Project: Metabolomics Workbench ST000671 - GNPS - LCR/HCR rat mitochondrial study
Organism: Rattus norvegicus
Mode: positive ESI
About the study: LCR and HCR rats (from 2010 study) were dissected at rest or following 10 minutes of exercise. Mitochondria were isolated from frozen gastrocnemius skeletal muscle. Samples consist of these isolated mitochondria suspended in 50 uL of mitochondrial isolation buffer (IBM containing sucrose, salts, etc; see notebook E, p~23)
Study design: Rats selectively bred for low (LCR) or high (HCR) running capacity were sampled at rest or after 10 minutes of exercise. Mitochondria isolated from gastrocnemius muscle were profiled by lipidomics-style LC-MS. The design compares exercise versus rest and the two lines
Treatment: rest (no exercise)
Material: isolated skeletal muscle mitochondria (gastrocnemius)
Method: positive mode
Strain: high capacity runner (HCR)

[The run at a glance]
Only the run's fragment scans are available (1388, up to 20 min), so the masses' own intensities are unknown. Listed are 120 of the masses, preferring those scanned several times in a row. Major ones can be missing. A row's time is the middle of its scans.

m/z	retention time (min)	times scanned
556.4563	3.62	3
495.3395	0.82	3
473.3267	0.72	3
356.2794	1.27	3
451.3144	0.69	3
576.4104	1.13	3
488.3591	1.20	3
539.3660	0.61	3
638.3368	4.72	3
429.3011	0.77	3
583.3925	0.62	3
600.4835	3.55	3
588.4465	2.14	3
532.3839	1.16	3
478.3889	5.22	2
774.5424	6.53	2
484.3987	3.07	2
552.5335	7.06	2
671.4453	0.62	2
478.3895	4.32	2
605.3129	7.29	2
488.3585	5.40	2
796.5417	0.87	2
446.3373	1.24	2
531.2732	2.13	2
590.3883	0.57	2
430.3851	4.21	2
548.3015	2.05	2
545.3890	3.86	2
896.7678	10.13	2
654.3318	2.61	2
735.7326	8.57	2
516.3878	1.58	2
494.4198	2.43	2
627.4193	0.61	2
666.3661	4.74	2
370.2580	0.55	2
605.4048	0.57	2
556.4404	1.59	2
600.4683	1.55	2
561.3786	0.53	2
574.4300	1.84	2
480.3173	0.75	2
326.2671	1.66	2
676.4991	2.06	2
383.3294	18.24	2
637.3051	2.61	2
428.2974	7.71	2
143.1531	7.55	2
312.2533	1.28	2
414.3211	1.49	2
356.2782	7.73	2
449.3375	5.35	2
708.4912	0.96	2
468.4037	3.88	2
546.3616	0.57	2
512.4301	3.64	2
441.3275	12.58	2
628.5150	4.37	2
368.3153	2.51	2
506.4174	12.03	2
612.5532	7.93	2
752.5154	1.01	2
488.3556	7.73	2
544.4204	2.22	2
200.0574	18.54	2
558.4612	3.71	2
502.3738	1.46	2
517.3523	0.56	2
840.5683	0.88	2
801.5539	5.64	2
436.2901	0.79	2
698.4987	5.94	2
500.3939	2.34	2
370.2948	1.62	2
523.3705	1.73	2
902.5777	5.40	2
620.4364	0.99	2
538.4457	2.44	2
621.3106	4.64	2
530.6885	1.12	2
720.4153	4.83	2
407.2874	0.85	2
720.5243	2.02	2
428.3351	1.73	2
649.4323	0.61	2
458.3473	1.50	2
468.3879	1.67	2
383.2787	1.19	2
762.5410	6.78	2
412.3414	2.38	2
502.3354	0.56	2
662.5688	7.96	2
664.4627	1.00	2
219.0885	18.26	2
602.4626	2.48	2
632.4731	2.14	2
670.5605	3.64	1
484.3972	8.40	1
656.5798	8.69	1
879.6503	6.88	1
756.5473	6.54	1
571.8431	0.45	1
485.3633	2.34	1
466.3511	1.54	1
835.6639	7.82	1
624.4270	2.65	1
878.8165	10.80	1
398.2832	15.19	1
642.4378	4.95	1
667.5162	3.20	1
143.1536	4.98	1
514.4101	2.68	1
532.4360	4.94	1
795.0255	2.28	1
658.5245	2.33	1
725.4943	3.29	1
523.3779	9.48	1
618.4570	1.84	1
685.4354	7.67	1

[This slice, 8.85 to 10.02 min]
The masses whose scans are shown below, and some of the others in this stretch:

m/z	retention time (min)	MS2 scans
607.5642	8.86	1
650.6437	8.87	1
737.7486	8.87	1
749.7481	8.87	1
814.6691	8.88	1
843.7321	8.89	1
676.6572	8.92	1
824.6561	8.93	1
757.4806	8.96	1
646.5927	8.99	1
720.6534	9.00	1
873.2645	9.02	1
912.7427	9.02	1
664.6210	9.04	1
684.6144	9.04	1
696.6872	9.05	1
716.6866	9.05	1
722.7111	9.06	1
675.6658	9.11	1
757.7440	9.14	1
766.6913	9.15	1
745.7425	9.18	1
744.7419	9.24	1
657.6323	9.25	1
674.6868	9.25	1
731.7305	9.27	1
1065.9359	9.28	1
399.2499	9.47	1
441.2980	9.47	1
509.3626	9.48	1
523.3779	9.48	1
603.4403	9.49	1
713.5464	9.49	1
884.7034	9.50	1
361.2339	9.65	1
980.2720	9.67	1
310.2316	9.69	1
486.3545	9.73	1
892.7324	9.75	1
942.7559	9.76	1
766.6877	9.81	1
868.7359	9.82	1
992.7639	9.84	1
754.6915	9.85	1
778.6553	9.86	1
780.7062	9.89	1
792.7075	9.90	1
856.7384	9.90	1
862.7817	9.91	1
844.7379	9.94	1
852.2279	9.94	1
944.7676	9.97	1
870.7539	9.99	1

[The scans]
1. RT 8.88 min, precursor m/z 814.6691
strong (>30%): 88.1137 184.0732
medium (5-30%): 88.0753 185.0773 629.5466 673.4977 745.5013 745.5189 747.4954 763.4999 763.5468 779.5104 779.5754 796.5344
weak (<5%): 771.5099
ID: Formula only (level 4): ion C47H93NO7P+; adduct uncertain.
Peak assignments:
88.0753: C4H10NO+
184.0732: C5H15NO4P+

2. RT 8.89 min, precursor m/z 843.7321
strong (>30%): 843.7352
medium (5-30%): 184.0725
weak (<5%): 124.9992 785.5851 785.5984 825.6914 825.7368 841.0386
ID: SM 44:1;O2, C49H99N2O6P, [M+H]+; sphingomyelin by its class-specific fragments.
Peak assignments:
184.0725: C5H15NO4P+
843.7352: C49H100N2O6P+ precursor

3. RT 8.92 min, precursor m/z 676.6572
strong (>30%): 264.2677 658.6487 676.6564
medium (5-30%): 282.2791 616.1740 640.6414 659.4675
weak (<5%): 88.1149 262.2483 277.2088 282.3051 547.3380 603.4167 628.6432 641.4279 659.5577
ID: The fragments point to ceramide: Cer 18:1;O2/26:1, C44H85NO3, [M+H]+.
Peak assignments:
264.2677: C18H34N+
282.2791: C18H36NO+
640.6414: C44H82NO+ (2 H2O lost)
658.6487: C44H84NO2+ (H2O lost)
676.6564: C44H86NO3+ precursor

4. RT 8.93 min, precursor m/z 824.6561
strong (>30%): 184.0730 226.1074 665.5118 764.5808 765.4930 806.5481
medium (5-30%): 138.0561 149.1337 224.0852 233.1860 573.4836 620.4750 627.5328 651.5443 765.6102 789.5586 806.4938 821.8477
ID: Lipid: PC O-40:4 (C48H90NO7P, [M+H]+).
Peak assignments:
138.0561: C7H8NO2+
184.0730: C5H15NO4P+
226.1074: C11H16NO4+
573.4836: C37H65O4+
627.5328: C41H71O4+
651.5443: C40H76O4P+
765.6102: C46H86O6P+ (C2H5NO lost)

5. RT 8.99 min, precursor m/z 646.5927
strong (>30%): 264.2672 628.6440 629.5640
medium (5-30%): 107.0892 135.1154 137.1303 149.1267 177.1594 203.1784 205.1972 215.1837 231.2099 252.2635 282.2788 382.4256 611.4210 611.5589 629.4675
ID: Precursor loses NH3 to 629.5640, H2O + NH3 to 611.5589.

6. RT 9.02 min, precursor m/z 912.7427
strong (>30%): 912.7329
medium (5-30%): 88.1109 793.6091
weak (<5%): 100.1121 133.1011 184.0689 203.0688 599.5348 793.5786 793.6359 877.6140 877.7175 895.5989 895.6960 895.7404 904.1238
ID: Small ions: 133.1011 C10H13+, 100.1121 C6H14N+, 88.1109 C5H14N+.

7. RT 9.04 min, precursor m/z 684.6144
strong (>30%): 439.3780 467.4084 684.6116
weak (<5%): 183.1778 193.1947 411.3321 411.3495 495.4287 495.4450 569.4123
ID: Lipid: TG 38:0 (C41H78O6, [M+NH4]+).
Peak assignments:
439.3780: C27H51O4+
467.4084: C29H55O4+
684.6116: C41H82NO6+ precursor

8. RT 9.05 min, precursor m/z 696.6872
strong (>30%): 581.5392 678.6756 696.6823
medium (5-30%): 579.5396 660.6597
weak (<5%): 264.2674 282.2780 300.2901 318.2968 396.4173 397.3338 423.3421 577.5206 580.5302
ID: The ion is C44H90NO4+.

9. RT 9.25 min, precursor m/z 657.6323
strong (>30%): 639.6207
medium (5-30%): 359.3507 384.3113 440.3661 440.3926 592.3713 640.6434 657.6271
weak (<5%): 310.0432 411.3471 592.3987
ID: Tentative formulas, best first: C43H81N2O2+, score 0.34. Precursor loses H2O to 639.6207.

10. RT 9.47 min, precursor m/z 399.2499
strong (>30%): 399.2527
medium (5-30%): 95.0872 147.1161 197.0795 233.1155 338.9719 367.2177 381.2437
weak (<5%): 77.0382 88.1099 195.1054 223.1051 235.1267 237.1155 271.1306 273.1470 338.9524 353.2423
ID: Precursor loses CH2O2 to 353.2423. Small ions: 77.0382 C6H5+.

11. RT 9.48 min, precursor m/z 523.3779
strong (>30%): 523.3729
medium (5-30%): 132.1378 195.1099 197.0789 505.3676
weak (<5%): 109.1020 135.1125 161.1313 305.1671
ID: Precursor loses H2O to 505.3676. Small ions: 132.1378 C7H18NO+.

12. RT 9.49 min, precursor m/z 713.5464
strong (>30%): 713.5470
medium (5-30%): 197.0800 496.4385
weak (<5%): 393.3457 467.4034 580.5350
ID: Tentative formulas, best first: C41H78O7P+, score 0.40.

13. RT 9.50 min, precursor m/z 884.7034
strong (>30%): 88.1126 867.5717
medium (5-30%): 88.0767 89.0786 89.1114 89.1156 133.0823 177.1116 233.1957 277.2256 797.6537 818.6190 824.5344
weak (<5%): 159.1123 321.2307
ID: Small ions: 88.1126 C5H14N+, 88.0767 C4H10NO+.

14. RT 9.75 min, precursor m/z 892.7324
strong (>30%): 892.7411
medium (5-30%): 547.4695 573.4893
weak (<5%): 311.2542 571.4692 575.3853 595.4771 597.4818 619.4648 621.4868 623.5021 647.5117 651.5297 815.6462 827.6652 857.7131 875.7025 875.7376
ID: The ion is C57H98NO6+.
Peak assignments:
547.4695: C35H63O4+
571.4692: C37H63O4+
573.4893: C37H65O4+
621.4868: C41H65O4+
623.5021: C41H67O4+
651.5297: C43H71O4+
892.7411: C57H98NO6+ precursor

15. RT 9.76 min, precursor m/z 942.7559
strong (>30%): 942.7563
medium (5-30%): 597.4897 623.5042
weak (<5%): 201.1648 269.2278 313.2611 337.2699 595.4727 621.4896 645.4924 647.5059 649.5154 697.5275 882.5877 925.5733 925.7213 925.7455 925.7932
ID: The ion is C61H100NO6+. Class: Glycerolipids.
Peak assignments:
201.1648: C15H21+
269.2278: C20H29+
595.4727: C39H63O4+
623.5042: C41H67O4+
647.5059: C43H67O4+
649.5154: C43H69O4+
925.7213: C61H97O6+ (NH3 lost)
942.7563: C61H100NO6+ precursor

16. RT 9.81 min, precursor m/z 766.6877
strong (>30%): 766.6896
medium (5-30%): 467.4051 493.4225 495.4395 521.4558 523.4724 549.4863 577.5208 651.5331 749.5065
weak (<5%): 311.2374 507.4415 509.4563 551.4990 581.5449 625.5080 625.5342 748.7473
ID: Lipid: TG 44:1 (C47H88O6, [M+NH4]+).
Peak assignments:
311.2374: C22H31O+
467.4051: C29H55O4+
493.4225: C31H57O4+
495.4395: C31H59O4+
507.4415: C32H59O4+
509.4563: C32H61O4+
521.4558: C33H61O4+
523.4724: C33H63O4+
549.4863: C35H65O4+
551.4990: C35H67O4+
577.5208: C37H69O4+
581.5449: C37H73O4+
625.5342: C38H73O6+
766.6896: C47H92NO6+ precursor

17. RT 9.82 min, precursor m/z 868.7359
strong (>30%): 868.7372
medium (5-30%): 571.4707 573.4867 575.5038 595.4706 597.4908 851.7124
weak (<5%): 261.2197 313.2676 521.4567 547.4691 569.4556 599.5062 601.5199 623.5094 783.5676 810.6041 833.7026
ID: Level 3: TG 52:6 | C55H94O6 | [M+NH4]+.
Peak assignments:
261.2197: C18H29O+
521.4567: C33H61O4+
547.4691: C35H63O4+
569.4556: C37H61O4+
571.4707: C37H63O4+
573.4867: C37H65O4+
575.5038: C37H67O4+
595.4706: C39H63O4+
597.4908: C39H65O4+
599.5062: C39H67O4+
601.5199: C39H69O4+
833.7026: C55H93O5+ (H2O + NH3 lost)
851.7124: C55H95O6+ (NH3 lost)
868.7372: C55H98NO6+ precursor

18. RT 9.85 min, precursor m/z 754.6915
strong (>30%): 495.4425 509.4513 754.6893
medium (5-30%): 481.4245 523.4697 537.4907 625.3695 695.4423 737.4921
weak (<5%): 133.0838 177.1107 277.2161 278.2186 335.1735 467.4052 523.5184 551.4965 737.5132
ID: Level 3: TG 43:0 | C46H88O6 | [M+NH4]+.
Peak assignments:
277.2161: C18H29O2+
467.4052: C29H55O4+
481.4245: C30H57O4+
495.4425: C31H59O4+
523.4697: C33H63O4+
537.4907: C34H65O4+
754.6893: C46H92NO6+ precursor

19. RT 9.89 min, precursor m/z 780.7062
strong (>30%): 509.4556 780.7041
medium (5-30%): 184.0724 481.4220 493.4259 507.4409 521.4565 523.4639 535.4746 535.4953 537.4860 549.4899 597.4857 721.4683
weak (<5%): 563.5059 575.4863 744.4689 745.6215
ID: Level 3: TG 45:1 | C48H90O6 | [M+NH4]+. Sum composition; the individual chains are not resolved.
Peak assignments:
481.4220: C30H57O4+
493.4259: C31H57O4+
507.4409: C32H59O4+
509.4556: C32H61O4+
521.4565: C33H61O4+
535.4746: C34H63O4+
537.4860: C34H65O4+
549.4899: C35H65O4+
563.5059: C36H67O4+
780.7041: C48H94NO6+ precursor

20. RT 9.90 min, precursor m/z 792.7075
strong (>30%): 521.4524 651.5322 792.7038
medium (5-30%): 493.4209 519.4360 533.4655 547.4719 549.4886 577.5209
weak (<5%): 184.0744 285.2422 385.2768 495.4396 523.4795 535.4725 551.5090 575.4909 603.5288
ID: [M+NH4]+ of TG 46:2, C49H90O6 (rule-based lipid annotation).
Peak assignments:
285.2422: C17H33O3+
493.4209: C31H57O4+
519.4360: C33H59O4+
521.4524: C33H61O4+
535.4725: C34H63O4+
547.4719: C35H63O4+
549.4886: C35H65O4+
577.5209: C37H69O4+
603.5288: C39H71O4+
792.7038: C49H94NO6+ precursor

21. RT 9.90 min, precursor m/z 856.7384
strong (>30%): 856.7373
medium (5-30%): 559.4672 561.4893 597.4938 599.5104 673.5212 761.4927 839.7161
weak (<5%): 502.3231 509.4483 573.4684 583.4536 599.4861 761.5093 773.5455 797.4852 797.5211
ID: The ion is C54H98NO6+. Class: Glycerolipids.
Peak assignments:
559.4672: C36H63O4+
561.4893: C36H65O4+
839.7161: C54H95O6+ (NH3 lost)
856.7373: C54H98NO6+ precursor

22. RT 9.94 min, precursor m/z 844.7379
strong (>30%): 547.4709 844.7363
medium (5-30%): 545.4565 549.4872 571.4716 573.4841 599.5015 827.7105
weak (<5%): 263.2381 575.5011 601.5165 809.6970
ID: [M+NH4]+ of TG 50:4, C53H94O6 (rule-based lipid annotation).
Peak assignments:
545.4565: C35H61O4+
547.4709: C35H63O4+
549.4872: C35H65O4+
571.4716: C37H63O4+
573.4841: C37H65O4+
575.5011: C37H67O4+
599.5015: C39H67O4+
601.5165: C39H69O4+
809.6970: C53H93O5+ (H2O + NH3 lost)
827.7105: C53H95O6+ (NH3 lost)
844.7363: C53H98NO6+ precursor

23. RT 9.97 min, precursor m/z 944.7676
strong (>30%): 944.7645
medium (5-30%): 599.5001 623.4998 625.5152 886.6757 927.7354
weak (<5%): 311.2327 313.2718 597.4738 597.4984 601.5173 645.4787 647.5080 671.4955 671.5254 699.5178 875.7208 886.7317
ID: [M+NH4]+ of TG 58:10, C61H98O6 (rule-based lipid annotation).
Peak assignments:
313.2718: C19H37O3+
597.4984: C43H65O+
599.5001: C39H67O4+
601.5173: C39H69O4+
623.4998: C41H67O4+
625.5152: C41H69O4+
671.5254: C42H71O6+
886.7317: C58H96NO5+ (C3H6O lost)
927.7354: C61H99O6+ (NH3 lost)
944.7645: C61H102NO6+ precursor

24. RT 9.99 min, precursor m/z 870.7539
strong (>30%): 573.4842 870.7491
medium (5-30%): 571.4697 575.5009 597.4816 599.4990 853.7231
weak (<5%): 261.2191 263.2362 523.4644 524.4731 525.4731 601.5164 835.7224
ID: Level 3: TG 52:5 | C55H96O6 | [M+NH4]+.
Peak assignments:
571.4697: C37H63O4+
573.4842: C37H65O4+
575.5009: C37H67O4+
599.4990: C39H67O4+
601.5164: C39H69O4+
853.7231: C55H97O6+ (NH3 lost)
870.7491: C55H100NO6+ precursor

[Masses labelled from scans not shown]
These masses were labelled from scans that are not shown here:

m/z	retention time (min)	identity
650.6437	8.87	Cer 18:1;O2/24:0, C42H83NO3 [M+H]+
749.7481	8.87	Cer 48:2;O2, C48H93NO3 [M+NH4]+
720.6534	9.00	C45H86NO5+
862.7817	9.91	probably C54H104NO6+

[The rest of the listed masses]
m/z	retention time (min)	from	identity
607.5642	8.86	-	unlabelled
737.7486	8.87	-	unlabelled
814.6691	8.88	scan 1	C47H93NO7P+
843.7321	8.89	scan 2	SM 44:1;O2, C49H99N2O6P [M+H]+
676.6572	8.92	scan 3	Cer 18:1;O2/26:1, C44H85NO3 [M+H]+
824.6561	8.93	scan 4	PC O-40:4, C48H90NO7P [M+H]+
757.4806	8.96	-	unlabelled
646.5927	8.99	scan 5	unlabelled
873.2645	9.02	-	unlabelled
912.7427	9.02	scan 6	unlabelled
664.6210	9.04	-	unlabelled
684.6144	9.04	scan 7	TG 38:0, C41H78O6 [M+NH4]+
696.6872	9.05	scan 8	probably C44H90NO4+
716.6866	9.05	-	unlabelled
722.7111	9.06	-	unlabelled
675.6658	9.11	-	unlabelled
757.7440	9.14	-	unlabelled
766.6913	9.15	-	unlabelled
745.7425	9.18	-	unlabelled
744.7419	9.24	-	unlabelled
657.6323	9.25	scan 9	unlabelled
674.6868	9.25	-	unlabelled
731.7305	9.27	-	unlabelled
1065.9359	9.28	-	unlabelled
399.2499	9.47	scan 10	unlabelled
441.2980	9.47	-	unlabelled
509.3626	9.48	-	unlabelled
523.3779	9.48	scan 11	unlabelled
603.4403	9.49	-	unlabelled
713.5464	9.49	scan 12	unlabelled
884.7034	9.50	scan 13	unlabelled
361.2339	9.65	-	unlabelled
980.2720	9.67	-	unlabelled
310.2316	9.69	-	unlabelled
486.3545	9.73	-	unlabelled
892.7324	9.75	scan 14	C57H98NO6+
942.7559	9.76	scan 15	C61H100NO6+
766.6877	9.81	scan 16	TG 44:1, C47H88O6 [M+NH4]+
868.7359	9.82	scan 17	TG 52:6, C55H94O6 [M+NH4]+
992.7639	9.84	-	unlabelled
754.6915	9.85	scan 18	TG 43:0, C46H88O6 [M+NH4]+
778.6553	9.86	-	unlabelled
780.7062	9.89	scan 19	TG 45:1, C48H90O6 [M+NH4]+
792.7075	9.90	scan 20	TG 46:2, C49H90O6 [M+NH4]+
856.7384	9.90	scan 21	C54H98NO6+
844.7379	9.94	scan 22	TG 50:4, C53H94O6 [M+NH4]+
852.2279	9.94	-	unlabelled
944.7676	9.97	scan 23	TG 58:10, C61H98O6 [M+NH4]+
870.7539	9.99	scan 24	TG 52:5, C55H96O6 [M+NH4]+